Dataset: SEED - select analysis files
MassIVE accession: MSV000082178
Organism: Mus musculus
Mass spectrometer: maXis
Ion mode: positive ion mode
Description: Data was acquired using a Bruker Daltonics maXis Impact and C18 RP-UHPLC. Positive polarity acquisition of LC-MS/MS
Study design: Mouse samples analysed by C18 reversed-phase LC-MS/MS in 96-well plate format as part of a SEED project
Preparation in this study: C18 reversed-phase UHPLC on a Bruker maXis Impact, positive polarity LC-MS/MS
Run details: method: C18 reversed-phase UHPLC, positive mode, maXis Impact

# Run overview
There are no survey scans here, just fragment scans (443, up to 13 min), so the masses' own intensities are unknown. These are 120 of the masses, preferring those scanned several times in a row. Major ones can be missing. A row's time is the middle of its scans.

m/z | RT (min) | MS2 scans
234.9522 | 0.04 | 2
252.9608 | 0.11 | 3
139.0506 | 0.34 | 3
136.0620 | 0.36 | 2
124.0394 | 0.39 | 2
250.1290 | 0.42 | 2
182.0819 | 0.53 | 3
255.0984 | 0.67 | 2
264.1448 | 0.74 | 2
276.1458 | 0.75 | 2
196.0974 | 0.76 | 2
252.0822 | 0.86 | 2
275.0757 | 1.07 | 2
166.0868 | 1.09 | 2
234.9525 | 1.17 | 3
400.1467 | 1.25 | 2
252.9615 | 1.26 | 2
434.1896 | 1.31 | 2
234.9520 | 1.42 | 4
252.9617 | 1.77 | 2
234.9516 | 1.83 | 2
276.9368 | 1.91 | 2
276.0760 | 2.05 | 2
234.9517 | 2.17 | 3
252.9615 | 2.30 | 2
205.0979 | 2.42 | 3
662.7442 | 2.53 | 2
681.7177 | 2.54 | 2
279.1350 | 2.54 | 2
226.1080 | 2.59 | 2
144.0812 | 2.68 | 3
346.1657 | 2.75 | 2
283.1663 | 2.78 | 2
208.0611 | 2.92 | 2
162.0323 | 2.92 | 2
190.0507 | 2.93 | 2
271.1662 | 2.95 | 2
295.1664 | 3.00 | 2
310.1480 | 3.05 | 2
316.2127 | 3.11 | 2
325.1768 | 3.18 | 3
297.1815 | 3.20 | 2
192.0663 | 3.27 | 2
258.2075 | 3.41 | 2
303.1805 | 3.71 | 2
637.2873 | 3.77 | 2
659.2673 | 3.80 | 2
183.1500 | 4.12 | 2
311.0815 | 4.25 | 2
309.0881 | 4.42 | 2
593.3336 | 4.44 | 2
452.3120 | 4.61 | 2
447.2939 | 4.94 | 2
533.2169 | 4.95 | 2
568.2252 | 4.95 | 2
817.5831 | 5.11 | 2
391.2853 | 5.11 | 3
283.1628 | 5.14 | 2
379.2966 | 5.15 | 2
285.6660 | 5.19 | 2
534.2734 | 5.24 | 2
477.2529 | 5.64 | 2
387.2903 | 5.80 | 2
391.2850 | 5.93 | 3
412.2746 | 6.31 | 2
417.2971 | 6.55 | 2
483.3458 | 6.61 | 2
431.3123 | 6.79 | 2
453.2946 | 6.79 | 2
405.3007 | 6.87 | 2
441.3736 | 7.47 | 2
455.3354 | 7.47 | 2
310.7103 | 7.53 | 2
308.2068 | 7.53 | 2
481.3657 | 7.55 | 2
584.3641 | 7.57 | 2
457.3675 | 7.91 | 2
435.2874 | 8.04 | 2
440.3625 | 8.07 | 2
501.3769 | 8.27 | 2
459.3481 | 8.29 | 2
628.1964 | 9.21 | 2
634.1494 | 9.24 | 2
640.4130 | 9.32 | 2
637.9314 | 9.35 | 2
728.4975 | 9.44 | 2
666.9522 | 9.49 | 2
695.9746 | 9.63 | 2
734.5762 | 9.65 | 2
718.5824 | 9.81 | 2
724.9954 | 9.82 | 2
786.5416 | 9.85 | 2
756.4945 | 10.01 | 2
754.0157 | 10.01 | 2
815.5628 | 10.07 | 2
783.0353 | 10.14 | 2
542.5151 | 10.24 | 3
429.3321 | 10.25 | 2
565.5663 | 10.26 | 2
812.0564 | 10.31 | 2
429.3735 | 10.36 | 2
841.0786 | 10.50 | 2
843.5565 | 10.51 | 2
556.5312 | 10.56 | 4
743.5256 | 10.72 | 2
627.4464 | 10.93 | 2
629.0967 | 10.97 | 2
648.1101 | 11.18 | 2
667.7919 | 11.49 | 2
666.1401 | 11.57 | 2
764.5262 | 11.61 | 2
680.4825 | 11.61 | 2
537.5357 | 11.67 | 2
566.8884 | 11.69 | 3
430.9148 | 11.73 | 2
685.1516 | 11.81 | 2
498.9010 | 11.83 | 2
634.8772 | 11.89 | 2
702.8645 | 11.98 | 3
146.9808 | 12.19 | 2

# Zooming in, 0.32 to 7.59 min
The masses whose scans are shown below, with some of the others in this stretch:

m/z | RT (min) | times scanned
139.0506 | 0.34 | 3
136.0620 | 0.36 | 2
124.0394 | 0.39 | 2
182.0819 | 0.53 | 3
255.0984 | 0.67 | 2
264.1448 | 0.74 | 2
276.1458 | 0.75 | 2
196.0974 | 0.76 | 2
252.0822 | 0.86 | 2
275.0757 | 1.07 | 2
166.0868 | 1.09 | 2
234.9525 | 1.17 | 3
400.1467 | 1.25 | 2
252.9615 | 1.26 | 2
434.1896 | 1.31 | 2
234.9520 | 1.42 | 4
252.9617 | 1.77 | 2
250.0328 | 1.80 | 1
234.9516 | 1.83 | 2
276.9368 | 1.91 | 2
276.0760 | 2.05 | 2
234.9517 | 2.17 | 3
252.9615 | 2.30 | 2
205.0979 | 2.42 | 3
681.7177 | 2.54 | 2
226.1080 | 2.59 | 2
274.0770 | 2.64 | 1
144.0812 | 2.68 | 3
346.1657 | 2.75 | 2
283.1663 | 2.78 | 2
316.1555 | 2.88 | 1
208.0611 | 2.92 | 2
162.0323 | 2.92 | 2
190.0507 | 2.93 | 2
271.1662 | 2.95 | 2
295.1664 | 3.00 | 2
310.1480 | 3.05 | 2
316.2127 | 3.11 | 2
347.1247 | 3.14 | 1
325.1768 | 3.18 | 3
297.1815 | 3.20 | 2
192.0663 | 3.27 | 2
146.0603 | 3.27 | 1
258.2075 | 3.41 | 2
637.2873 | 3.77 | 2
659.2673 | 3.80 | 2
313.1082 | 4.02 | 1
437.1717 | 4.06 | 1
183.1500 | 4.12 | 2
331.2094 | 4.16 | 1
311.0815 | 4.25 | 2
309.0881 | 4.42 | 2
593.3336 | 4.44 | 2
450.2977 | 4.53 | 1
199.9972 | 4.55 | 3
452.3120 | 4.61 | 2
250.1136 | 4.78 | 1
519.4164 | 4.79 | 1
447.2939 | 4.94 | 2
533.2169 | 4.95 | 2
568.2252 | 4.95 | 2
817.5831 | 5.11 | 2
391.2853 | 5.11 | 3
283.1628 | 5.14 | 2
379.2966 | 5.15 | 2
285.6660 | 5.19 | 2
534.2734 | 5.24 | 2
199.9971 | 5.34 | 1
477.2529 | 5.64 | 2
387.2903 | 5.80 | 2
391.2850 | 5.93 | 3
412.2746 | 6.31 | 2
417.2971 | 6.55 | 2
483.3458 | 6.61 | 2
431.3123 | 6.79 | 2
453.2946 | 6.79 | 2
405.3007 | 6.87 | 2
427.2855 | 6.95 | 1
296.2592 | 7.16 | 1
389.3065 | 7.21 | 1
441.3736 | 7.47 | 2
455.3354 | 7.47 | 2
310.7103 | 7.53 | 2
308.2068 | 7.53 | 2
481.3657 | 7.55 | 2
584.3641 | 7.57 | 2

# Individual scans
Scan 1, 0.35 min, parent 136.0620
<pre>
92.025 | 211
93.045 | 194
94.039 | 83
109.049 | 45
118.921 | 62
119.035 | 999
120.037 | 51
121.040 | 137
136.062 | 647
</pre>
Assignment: Ion formula probably C5H6N5+. The call may need more than this one scan.
Annotated peaks: 136.062 C5H6N5+ (precursor); 119.035 C5H3N4+ (NH3 lost); 94.039 C4H4N3+ (CH2N2 lost); 92.025 C4H2N3+ (CH4N2 lost)

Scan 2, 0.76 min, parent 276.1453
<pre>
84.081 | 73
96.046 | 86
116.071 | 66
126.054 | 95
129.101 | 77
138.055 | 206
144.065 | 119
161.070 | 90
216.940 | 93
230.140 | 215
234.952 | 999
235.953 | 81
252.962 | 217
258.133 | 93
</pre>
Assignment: Ion formula probably C12H22NO6+. This ion alone may not settle the call. Some main peaks are unassigned, so the spectrum may be mixed.

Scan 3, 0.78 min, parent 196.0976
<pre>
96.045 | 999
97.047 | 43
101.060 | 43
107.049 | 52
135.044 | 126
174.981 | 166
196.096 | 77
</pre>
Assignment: Composition C10H14NO3+; not identified further. A better scan would help confirm this.
Annotated peaks: 196.096 C10H14NO3+ (precursor); 135.044 C8H7O2+ (C2H7NO lost); 107.049 C7H7O+ (C3H7NO2 lost); 101.060 C5H9O2+ (C5H5NO lost); 96.045 C5H6NO+ (C5H8O2 lost)

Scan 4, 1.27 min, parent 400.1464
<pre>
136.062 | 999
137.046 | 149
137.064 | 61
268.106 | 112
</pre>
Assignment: Tentatively Nc1ncnc2c1ncn2C1OC(COC2OC(CO)C(O)C2O)C(O)C1O or a related isomer (C15H21N5O8, [M+H]+). Likely class: Purine nucleosides.
Ranked candidates for C15H21N5O8 [M+H]+: Nc1ncnc2c1ncn2C1OC(COC2OC(CO)C(O)C2O)C(O)C1O: 0.34; Nc1ncnc2c1ncn2C1OC(CO)C(OC2OC(CO)C(O)C2O)C1O: 0.18; Nc1ncnc2c1ncn2C1OC(CO)C(O)C1OC1OC(CO)C(O)C1O: 0.11; Nc1ncnc2c1ncn2C1OC(COC2OCC(O)C(O)C2O)C(O)C1O: 0.04; OCC1OC(Nc2ncnc3c2ncn3C2OC(CO)C(O)C2O)C(O)C1O: 0.04; other: 0.29
Annotated peaks: 268.106 C10H14N5O4+ (C5H8O4 lost); 136.062 C5H6N5+

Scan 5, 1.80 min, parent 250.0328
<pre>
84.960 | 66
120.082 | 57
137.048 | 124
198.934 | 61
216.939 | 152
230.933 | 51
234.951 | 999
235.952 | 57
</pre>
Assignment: Likely inorganic or metal-containing ion.

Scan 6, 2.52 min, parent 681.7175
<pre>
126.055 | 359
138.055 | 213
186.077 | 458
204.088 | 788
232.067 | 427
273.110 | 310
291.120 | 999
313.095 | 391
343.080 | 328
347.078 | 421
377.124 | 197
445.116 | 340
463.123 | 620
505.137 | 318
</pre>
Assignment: No confident formula. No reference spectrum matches.

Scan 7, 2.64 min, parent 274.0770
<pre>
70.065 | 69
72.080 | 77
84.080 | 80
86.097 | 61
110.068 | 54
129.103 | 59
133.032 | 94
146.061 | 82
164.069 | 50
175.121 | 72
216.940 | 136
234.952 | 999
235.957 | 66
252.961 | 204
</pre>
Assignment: Low-mass fragments fit 72.080 C4H10N+, 70.065 C4H8N+. No confident formula. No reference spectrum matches.

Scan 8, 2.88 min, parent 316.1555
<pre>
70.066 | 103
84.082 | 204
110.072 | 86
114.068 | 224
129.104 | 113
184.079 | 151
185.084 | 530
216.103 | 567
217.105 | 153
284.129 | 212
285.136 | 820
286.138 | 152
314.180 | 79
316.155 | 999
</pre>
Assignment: Ion formula probably C18H22NO4+. A better scan would help confirm this.
Annotated peaks: 316.155 C18H22NO4+ (precursor); 285.136 C17H19NO3+•; 284.129 C17H18NO3+ (CH4O lost); 216.103 C13H14NO2+ (C5H8O2 lost); 185.084 C12H11NO+•

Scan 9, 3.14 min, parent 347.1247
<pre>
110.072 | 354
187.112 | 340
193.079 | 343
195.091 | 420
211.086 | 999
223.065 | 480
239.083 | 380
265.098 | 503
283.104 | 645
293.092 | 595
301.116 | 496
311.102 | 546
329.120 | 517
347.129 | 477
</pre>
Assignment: [M+H]+ of C17H18N2O6; best candidate, uncertain: Nifedipine, COC(=O)C1=C(C)NC(C)=C(C(=O)OC)C1c1ccccc1[N+](=O)[O-]. Likely class: Pyridines and derivatives.
Ranked candidates for C17H18N2O6 [M+H]+: Nifedipine, COC(=O)C1=C(C)NC(C)=C(C(=O)OC)C1c1ccccc1[N+](=O)[O-]: 0.61; O=C(O)CCC(=O)c1c(CO)c2cc(C3CCOC3)cnc2[nH]c1=O: 0.03; other: 0.36
Annotated peaks: 347.129 C17H19N2O6+ (precursor); 311.102 C17H15N2O4+ (2 H2O lost); 293.092 C17H13N2O3+ (3 H2O lost); 265.098 C16H13N2O2+; 211.086 C13H11N2O+ (C4H8O5 lost); 187.112 C13H15O+ (C4H4N2O5 lost)

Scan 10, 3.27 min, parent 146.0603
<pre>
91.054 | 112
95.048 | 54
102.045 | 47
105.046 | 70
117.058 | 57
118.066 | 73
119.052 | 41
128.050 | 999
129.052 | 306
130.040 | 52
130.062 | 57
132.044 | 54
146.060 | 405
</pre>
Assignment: Ion formula probably C9H8NO+. Possibly formed in the source.
Annotated peaks: 146.060 C9H8NO+ (precursor); 132.044 C8H6NO+ (CH2 lost); 128.050 C9H6N+ (H2O lost); 118.066 C8H8N+ (CO lost); 91.054 C7H7+ (C2HNO lost)

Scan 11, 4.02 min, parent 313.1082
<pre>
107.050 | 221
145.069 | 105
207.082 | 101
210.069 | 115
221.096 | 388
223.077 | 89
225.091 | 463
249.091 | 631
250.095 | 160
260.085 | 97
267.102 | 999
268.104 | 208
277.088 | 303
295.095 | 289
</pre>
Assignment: Ion C18H17O5+, likely [M+H]+ of C18H16O5; structure open.
Annotated peaks: 277.088 C18H13O3+ (2 H2O lost); 267.102 C17H15O3+ (CH2O2 lost); 249.091 C17H13O2+ (CH2O2 + H2O lost); 225.091 C15H13O2+ (C3H4O3 lost); 221.096 C16H13O+ (C2H4O4 lost); 107.050 C7H7O+

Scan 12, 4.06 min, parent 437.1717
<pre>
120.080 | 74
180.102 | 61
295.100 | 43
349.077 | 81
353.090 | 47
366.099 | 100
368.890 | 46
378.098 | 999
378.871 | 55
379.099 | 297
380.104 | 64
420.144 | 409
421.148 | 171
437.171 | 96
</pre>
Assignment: Mass differences fit C3H9N to 378.098. Candidate ion formulas, none certain: C24H25N2O6+, score 0.80; C16H29N4O8S+, score 0.20. Assuming C24H25N2O6+: fragments: 420.144 C24H22NO6+, 378.098 C21H16NO6+, 366.099 C20H16NO6+, 180.102 C10H14NO2+, 120.080 C8H10N+. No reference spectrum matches.

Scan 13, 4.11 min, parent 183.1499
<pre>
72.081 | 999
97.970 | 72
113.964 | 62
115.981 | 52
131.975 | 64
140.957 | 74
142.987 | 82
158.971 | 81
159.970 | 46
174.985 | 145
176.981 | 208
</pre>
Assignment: Ion formula probably C10H19N2O+.
Annotated peaks: 72.081 C4H10N+ (C6H9NO lost)

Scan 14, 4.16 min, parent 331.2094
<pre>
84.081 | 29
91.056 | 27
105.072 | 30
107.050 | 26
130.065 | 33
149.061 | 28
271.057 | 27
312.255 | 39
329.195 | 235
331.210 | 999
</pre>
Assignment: Low-mass fragments fit 130.065 C9H8N+, 107.050 C7H7O+, 84.081 C5H10N+. No confident formula. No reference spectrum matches.

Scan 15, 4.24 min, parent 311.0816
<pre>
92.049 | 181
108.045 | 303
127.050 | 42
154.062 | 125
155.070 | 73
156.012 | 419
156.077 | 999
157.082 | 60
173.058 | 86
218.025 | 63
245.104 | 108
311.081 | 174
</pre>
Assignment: [M+H]+ of C12H14N4O4S, probably Sulfadimethoxine, COc1cc(NS(=O)(=O)c2ccc(N)cc2)nc(OC)n1. Likely class: Benzene and substituted derivatives.
Ranked candidates for C12H14N4O4S [M+H]+: Sulfadimethoxine, COc1cc(NS(=O)(=O)c2ccc(N)cc2)nc(OC)n1: 0.79; sulphamoprine, COc1cc(OC)nc(NS(=O)(=O)c2ccc(N)cc2)n1: 0.09; Sulfadoxine, COc1ncnc(NS(=O)(=O)c2ccc(N)cc2)c1OC: 0.05; other: 0.07
Annotated peaks: 311.081 C12H15N4O4S+ (precursor); 245.104 C12H13N4O2+ (H2O2S lost); 156.077 C6H10N3O2+ (*Nc1cc(OC)nc(OC)n1); 156.012 C6H6NO2S+ (*S(=O)(=O)c1ccc(N)cc1); 154.062 C6H8N3O2+ (*Nc1cc(OC)nc(OC)n1); 127.050 C5H7N2O2+ (C7H8N2O2S lost); 108.045 C6H6NO+; 92.049 C6H6N+ (*c1ccc(N)cc1)

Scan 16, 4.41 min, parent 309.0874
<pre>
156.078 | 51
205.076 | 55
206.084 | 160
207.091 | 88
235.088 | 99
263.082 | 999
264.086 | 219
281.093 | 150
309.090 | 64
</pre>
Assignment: [M+H]+ of C17H12N2O4, probably Flazin, O=C(O)c1cc2c([nH]c3ccccc32)c(-c2ccc(CO)o2)n1. Likely class: Harmala alkaloids.
Ranked candidates for C17H12N2O4 [M+H]+: Flazin, O=C(O)c1cc2c([nH]c3ccccc32)c(-c2ccc(CO)o2)n1: 0.81; other: 0.19
Annotated peaks: 309.090 C17H13N2O4+ (precursor); 281.093 C16H13N2O3+ (CO lost); 263.082 C16H11N2O2+ (CH2O2 lost); 235.088 C15H11N2O+ (C2H2O3 lost); 206.084 C14H10N2+•; 205.076 C14H9N2+ (C3H4O4 lost)

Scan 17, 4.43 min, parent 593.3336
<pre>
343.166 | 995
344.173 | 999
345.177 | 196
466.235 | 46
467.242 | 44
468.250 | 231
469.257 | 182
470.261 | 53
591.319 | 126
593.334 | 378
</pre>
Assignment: Ion C33H45N4O6+, likely [M+H]+ of C33H44N4O6; structure open. Likely class: Tetrapyrroles and derivatives.
Ranked candidates for C33H44N4O6 [M+H]+: CCC1=C(C)C(=O)NC1CC1=NC(=Cc2[nH]c(CC3NC(=O)C(CC)C3C)c(C)c2CCC(=O)O)C(CCC(=O)O)=C1C (in silico): 0.12; CCC=C(C)C(Cc1[nH]c(C=C2N=C(CC3NC(=O)C(C)=C3CC)C(C)=C2CCC(=O)O)c(CCC(=O)O)c1C)NC=O: 0.04; other: 0.84
Annotated peaks: 593.334 C33H45N4O6+ (precursor); 469.257 C26H35N3O5+•; 468.250 C26H34N3O5+ (C7H11NO lost); 466.235 C26H32N3O5+ (C7H13NO lost); 344.173 C19H24N2O4+•; 343.166 C19H23N2O4+

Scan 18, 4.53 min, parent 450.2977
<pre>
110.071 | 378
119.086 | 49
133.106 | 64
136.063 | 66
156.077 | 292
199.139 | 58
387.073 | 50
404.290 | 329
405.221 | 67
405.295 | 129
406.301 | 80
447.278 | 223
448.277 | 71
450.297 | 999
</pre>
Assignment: Ion C24H40N3O5+, likely [M+H]+ of C24H39N3O5; structure open. Likely class: Carboxylic acids and derivatives. A better scan would help confirm this.
Annotated peaks: 450.297 C24H40N3O5+ (precursor); 404.290 C23H38N3O3+ (CH2O2 lost); 156.077 C6H10N3O2+; 136.063 C7H8N2O+•; 119.086 C9H11+; 110.071 C5H8N3+

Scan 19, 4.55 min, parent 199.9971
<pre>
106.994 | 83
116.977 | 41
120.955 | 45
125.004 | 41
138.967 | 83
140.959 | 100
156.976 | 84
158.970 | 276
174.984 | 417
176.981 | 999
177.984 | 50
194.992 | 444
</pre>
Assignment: Likely inorganic or metal-containing ion.

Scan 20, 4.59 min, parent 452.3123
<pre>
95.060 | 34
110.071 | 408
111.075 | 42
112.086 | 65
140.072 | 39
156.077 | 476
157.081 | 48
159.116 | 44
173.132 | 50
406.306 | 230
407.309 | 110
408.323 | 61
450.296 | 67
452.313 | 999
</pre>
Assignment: Ion C24H42N3O5+, likely [M+H]+ of C24H41N3O5; structure open. A better scan would help confirm this.
Ranked candidates for C24H41N3O5 [M+H]+: O=C(O)CCCCCCCCCCCCCCCCC(=O)NC(Cc1cnc[nH]1)C(=O)O (in silico): 0.09; O=C(CCCCCCCC1OC1CCCCCCCCO)NC(Cc1cnc[nH]1)C(=O)O (in silico): 0.05; other: 0.86
Annotated peaks: 452.313 C24H42N3O5+ (precursor); 408.323 C23H42N3O3+ (CO2 lost); 406.306 C23H40N3O3+ (CH2O2 lost); 156.077 C6H10N3O2+; 110.071 C5H8N3+; 95.060 C5H7N2+

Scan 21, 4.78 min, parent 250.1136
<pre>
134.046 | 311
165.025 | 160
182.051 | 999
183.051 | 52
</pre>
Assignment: Mass differences fit C5H8 to 182.051. Low-mass fragments fit 134.046 C5H4N5+. No confident formula. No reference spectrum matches.

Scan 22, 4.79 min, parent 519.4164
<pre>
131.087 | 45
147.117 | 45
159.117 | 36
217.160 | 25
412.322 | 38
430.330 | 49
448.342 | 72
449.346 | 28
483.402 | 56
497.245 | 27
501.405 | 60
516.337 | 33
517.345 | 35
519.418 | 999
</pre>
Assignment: Ion formula probably C31H55N2O4+.

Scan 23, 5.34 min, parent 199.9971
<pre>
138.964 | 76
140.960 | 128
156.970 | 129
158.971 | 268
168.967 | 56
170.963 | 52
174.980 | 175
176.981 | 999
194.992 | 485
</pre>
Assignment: Likely inorganic or metal-containing ion.

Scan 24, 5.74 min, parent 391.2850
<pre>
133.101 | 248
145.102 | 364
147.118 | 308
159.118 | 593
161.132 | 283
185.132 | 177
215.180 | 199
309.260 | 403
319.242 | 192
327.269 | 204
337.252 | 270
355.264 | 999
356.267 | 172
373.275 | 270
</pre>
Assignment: Ion C24H39O4+, likely [M+H]+ of C24H38O4; structure open. Likely class: Steroids and steroid derivatives. A better scan would help confirm this.
Ranked candidates: CC(CCC(=O)O)C1CCC2C3CC(=O)C4CC(O)CCC4(C)C3CCC12C as [M+H]+: 0.14; 3beta,7beta-Dihydroxychol-5-en-24-oic Acid, CC(CCC(=O)O)C1CCC2C3C(O)C=C4CC(O)CCC4(C)C3CCC12C as [M+H]+: 0.06; Muricholic acid, CC(CCC(=O)O)C1CCC2C3C(O)C(O)C4CC(O)CCC4(C)C3CCC12C as [M+H-H2O]+: 0.04; 12alpha-hydroxy-3-oxo-5beta-cholan-24-oate, CC(CCC(=O)O)C1CCC2C3CCC4CC(=O)CCC4(C)C3CC(O)C12C as [M+H]+: 0.03; other: 0.73
Annotated peaks: 373.275 C24H37O3+ (H2O lost); 355.264 C24H35O2+ (2 H2O lost); 337.252 C24H33O+ (3 H2O lost); 327.269 C23H35O+ (CH2O2 + H2O lost); 319.242 C24H31+; 215.180 C16H23+ (C8H16O4 lost); 161.132 C12H17+; 159.118 C12H15+; 147.118 C11H15+; 145.102 C11H13+; 133.101 C10H13+

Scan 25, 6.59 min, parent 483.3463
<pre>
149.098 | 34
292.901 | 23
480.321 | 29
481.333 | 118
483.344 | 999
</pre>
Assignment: Composition C29H48NaO4+; not identified further. This ion alone may not settle the call.

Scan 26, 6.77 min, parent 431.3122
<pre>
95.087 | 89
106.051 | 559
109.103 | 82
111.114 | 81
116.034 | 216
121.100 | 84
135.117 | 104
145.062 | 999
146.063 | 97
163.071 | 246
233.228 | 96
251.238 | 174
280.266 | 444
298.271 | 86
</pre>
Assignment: Tentatively N-3-hydroxy-13-methyl-hexadecanoyl glycyl-serine, CC(C)CCCCCCCCCCCC(O)CC(=O)NCC(=O)NC(CO)C(=O)O or a related isomer (C22H42N2O6, [M+H]+). Likely class: Carboxylic acids and derivatives.
Annotated peaks: 251.238 C17H31O+ (C5H12N2O5 lost); 163.071 C5H11N2O4+; 145.062 C5H9N2O3+; 135.117 C10H15+; 116.034 C4H6NO3+; 106.051 C3H8NO3+

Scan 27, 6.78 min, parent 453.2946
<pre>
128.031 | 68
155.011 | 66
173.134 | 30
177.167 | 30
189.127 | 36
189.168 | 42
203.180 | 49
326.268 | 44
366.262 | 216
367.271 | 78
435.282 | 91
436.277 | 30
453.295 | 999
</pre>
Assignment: Comes out with scan 26, and together they fit one molecule, C22H42N2O6, as [M+H]+ there and [M+Na]+ here. The ion is then C22H42N2NaO6+.
Annotated peaks: 453.295 C22H42N2NaO6+ (precursor); 435.282 C22H40N2NaO5+ (H2O lost); 366.262 C19H37NNaO4+ (C3H5NO2 lost); 326.268 C17H37NNaO3+ (C5H5NO3 lost); 203.180 C15H23+; 189.127 C13H17O+; 173.134 C13H17+; 128.031 C3H7NNaO3+

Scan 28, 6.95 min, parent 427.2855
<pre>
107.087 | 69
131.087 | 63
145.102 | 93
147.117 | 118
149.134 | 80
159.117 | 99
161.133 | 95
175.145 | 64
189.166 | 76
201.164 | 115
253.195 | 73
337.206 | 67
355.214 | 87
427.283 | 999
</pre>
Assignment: Ion formula probably C27H39O4+.
Annotated peaks: 427.283 C27H39O4+ (precursor); 253.195 C19H25+ (C8H14O4 lost); 201.164 C15H21+; 161.133 C12H17+; 159.117 C12H15+; 147.117 C11H15+; 145.102 C11H13+; 131.087 C10H11+

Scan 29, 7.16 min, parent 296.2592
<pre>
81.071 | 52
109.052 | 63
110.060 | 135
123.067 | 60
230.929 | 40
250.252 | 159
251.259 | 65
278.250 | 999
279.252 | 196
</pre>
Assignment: Ion C18H34NO2+, likely [M+H]+ of C18H33NO2; structure open.
Annotated peaks: 278.250 C18H32NO+ (H2O lost); 110.060 C6H8NO+ (C12H26O lost); 81.071 C6H9+

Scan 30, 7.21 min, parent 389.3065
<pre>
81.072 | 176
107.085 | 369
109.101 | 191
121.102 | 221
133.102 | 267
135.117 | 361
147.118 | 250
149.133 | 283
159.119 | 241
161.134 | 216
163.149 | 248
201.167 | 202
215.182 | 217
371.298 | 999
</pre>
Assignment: Composition C25H41O3+; not identified further. Likely class: Steroids and steroid derivatives. A better scan would help confirm this.
Annotated peaks: 163.149 C12H19+; 161.134 C12H17+; 149.133 C11H17+; 147.118 C11H15+; 135.117 C10H15+; 133.102 C10H13+; 121.102 C9H13+; 109.101 C8H13+; 107.085 C8H11+

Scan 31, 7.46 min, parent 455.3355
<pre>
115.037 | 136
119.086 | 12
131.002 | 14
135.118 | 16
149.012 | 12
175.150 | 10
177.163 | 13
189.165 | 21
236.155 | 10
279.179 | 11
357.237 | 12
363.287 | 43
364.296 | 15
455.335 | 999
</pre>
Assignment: Ion C24H48NaO6+, likely [M+Na]+ of C24H48O6; structure open. A better scan would help confirm this.
Annotated peaks: 455.335 C24H48NaO6+ (precursor); 363.287 C21H40NaO3+ (C3H8O3 lost); 189.165 C14H21+; 135.118 C10H15+; 119.086 C9H11+; 115.037 C3H8NaO3+

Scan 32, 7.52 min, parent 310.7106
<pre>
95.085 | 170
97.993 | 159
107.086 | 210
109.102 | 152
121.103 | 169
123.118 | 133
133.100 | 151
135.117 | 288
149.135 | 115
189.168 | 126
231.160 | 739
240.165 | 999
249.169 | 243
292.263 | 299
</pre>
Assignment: Low-mass fragments fit 109.102 C8H13+, 107.086 C8H11+. No confident formula. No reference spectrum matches.

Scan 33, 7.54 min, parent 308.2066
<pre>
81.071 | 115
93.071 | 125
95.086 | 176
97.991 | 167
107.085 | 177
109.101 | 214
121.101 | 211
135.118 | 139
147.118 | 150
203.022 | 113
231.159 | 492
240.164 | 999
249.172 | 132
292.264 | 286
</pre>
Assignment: Low-mass fragments fit 147.118 C11H15+, 107.085 C8H11+, 95.086 C7H11+, 93.071 C7H9+. No confident formula. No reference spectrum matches.

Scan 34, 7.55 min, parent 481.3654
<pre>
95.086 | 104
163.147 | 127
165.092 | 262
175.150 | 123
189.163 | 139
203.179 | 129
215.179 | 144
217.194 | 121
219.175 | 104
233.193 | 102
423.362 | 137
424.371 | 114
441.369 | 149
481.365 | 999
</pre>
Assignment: Ion C30H50NaO3+, likely [M+Na]+ of C30H50O3; structure open.
Annotated peaks: 481.365 C30H50NaO3+ (precursor); 219.175 C15H23O+; 215.179 C16H23+; 189.163 C14H21+; 165.092 C10H13O2+; 95.086 C7H11+

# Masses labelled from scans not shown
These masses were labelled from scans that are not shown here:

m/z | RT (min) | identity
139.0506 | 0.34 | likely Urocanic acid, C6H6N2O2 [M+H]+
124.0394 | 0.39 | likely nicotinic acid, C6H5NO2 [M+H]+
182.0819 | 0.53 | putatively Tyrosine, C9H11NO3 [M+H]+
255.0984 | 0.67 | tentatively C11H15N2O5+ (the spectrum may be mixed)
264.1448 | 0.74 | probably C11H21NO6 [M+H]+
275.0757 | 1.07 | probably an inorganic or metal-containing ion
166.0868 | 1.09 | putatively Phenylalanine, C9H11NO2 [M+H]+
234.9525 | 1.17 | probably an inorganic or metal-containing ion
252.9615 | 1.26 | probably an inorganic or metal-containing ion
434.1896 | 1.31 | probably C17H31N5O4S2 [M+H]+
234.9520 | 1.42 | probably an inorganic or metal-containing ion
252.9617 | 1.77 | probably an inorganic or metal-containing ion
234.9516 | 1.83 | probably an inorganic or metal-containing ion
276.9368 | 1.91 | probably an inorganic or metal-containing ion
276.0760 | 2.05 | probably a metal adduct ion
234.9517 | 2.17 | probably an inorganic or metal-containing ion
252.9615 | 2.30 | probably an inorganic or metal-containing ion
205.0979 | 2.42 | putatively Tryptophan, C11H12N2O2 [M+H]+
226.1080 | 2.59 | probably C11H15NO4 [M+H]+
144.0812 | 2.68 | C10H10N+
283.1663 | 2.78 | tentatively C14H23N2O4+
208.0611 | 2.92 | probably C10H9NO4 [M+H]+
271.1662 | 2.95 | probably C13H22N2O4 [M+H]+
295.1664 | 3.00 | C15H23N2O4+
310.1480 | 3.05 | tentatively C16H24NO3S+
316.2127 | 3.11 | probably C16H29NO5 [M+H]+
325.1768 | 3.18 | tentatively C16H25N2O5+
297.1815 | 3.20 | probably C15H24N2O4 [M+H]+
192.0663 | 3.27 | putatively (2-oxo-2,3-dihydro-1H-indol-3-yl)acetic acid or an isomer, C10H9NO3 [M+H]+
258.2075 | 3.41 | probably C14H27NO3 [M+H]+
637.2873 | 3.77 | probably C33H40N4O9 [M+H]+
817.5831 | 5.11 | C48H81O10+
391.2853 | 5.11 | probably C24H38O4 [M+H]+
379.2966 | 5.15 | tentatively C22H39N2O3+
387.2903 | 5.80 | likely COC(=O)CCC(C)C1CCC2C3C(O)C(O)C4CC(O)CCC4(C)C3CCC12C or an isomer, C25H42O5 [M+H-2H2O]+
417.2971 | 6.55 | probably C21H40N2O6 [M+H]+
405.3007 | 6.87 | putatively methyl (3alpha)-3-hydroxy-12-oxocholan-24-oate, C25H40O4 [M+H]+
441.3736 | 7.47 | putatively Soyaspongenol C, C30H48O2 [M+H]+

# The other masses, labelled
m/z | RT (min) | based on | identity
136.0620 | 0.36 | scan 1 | tentatively C5H6N5+
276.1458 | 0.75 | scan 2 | tentatively C12H22NO6+ (the spectrum may be mixed)
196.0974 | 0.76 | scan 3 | probably C10H14NO3+
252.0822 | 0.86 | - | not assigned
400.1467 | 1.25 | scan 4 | tentatively Nc1ncnc2c1ncn2C1OC(COC2OC(CO)C(O)C2O)C(O)C1O or an isomer, C15H21N5O8 [M+H]+
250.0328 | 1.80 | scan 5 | probably an inorganic or metal-containing ion
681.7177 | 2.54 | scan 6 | not assigned
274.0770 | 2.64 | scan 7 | not assigned
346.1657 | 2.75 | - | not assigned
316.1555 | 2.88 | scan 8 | tentatively C18H22NO4+
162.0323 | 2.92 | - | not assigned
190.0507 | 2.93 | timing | probably [M+H-H2O]+ of the molecule that gives 208.0611 (C10H9NO4)
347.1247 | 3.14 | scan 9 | tentatively Nifedipine, C17H18N2O6 [M+H]+
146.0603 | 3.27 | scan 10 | tentatively C9H8NO+
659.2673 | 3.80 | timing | probably [M+Na]+ of the molecule that gives 637.2873 (C33H40N4O9)
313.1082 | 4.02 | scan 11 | probably C18H16O5 [M+H]+
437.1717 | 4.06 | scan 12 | not assigned
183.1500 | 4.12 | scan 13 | tentatively C10H19N2O+
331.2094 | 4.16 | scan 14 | not assigned
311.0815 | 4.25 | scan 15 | likely Sulfadimethoxine, C12H14N4O4S [M+H]+, often an added standard
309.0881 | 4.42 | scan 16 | likely Flazin, C17H12N2O4 [M+H]+
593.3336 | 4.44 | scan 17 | probably C33H44N4O6 [M+H]+
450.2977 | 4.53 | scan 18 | probably C24H39N3O5 [M+H]+
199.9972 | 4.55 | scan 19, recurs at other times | probably an inorganic or metal-containing ion (perhaps background, or a peak's tail)
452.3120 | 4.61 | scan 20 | probably C24H41N3O5 [M+H]+
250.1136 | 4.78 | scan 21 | not assigned
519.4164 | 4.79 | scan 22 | tentatively C31H55N2O4+
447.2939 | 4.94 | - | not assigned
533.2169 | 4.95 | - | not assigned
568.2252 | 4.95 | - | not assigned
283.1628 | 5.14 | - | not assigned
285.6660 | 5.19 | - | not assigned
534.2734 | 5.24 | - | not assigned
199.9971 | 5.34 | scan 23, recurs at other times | probably an inorganic or metal-containing ion (perhaps background, or a peak's tail)
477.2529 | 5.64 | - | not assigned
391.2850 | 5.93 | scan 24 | probably C24H38O4 [M+H]+
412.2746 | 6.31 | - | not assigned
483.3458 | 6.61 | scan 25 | probably C29H48NaO4+
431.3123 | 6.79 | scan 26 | tentatively N-3-hydroxy-13-methyl-hexadecanoyl glycyl-serine or an isomer, C22H42N2O6 [M+H]+
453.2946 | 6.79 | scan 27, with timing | probably [M+Na]+ of the molecule that gives 431.3123 (C22H42N2O6)
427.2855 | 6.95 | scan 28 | tentatively C27H39O4+
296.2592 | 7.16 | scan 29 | probably C18H33NO2 [M+H]+
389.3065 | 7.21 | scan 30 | probably C25H41O3+
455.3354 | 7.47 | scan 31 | probably C24H48O6 [M+Na]+
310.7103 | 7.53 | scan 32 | not assigned
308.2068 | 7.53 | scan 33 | not assigned
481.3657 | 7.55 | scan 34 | probably C30H50O3 [M+Na]+
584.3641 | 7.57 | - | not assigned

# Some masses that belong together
- At 2.92 min, 2 masses probably come from one molecule, C10H9NO4: 208.0611 [M+H]+ and 190.0507 [M+H-H2O]+.
- At 3.77 min, 2 masses probably come from one molecule, C33H40N4O9: 637.2873 [M+H]+ and 659.2673 [M+Na]+.
- At 6.79 min, 2 masses probably come from one molecule, tentatively N-3-hydroxy-13-methyl-hexadecanoyl glycyl-serine or an isomer (C22H42N2O6): 431.3123 [M+H]+ and 453.2946 [M+Na]+.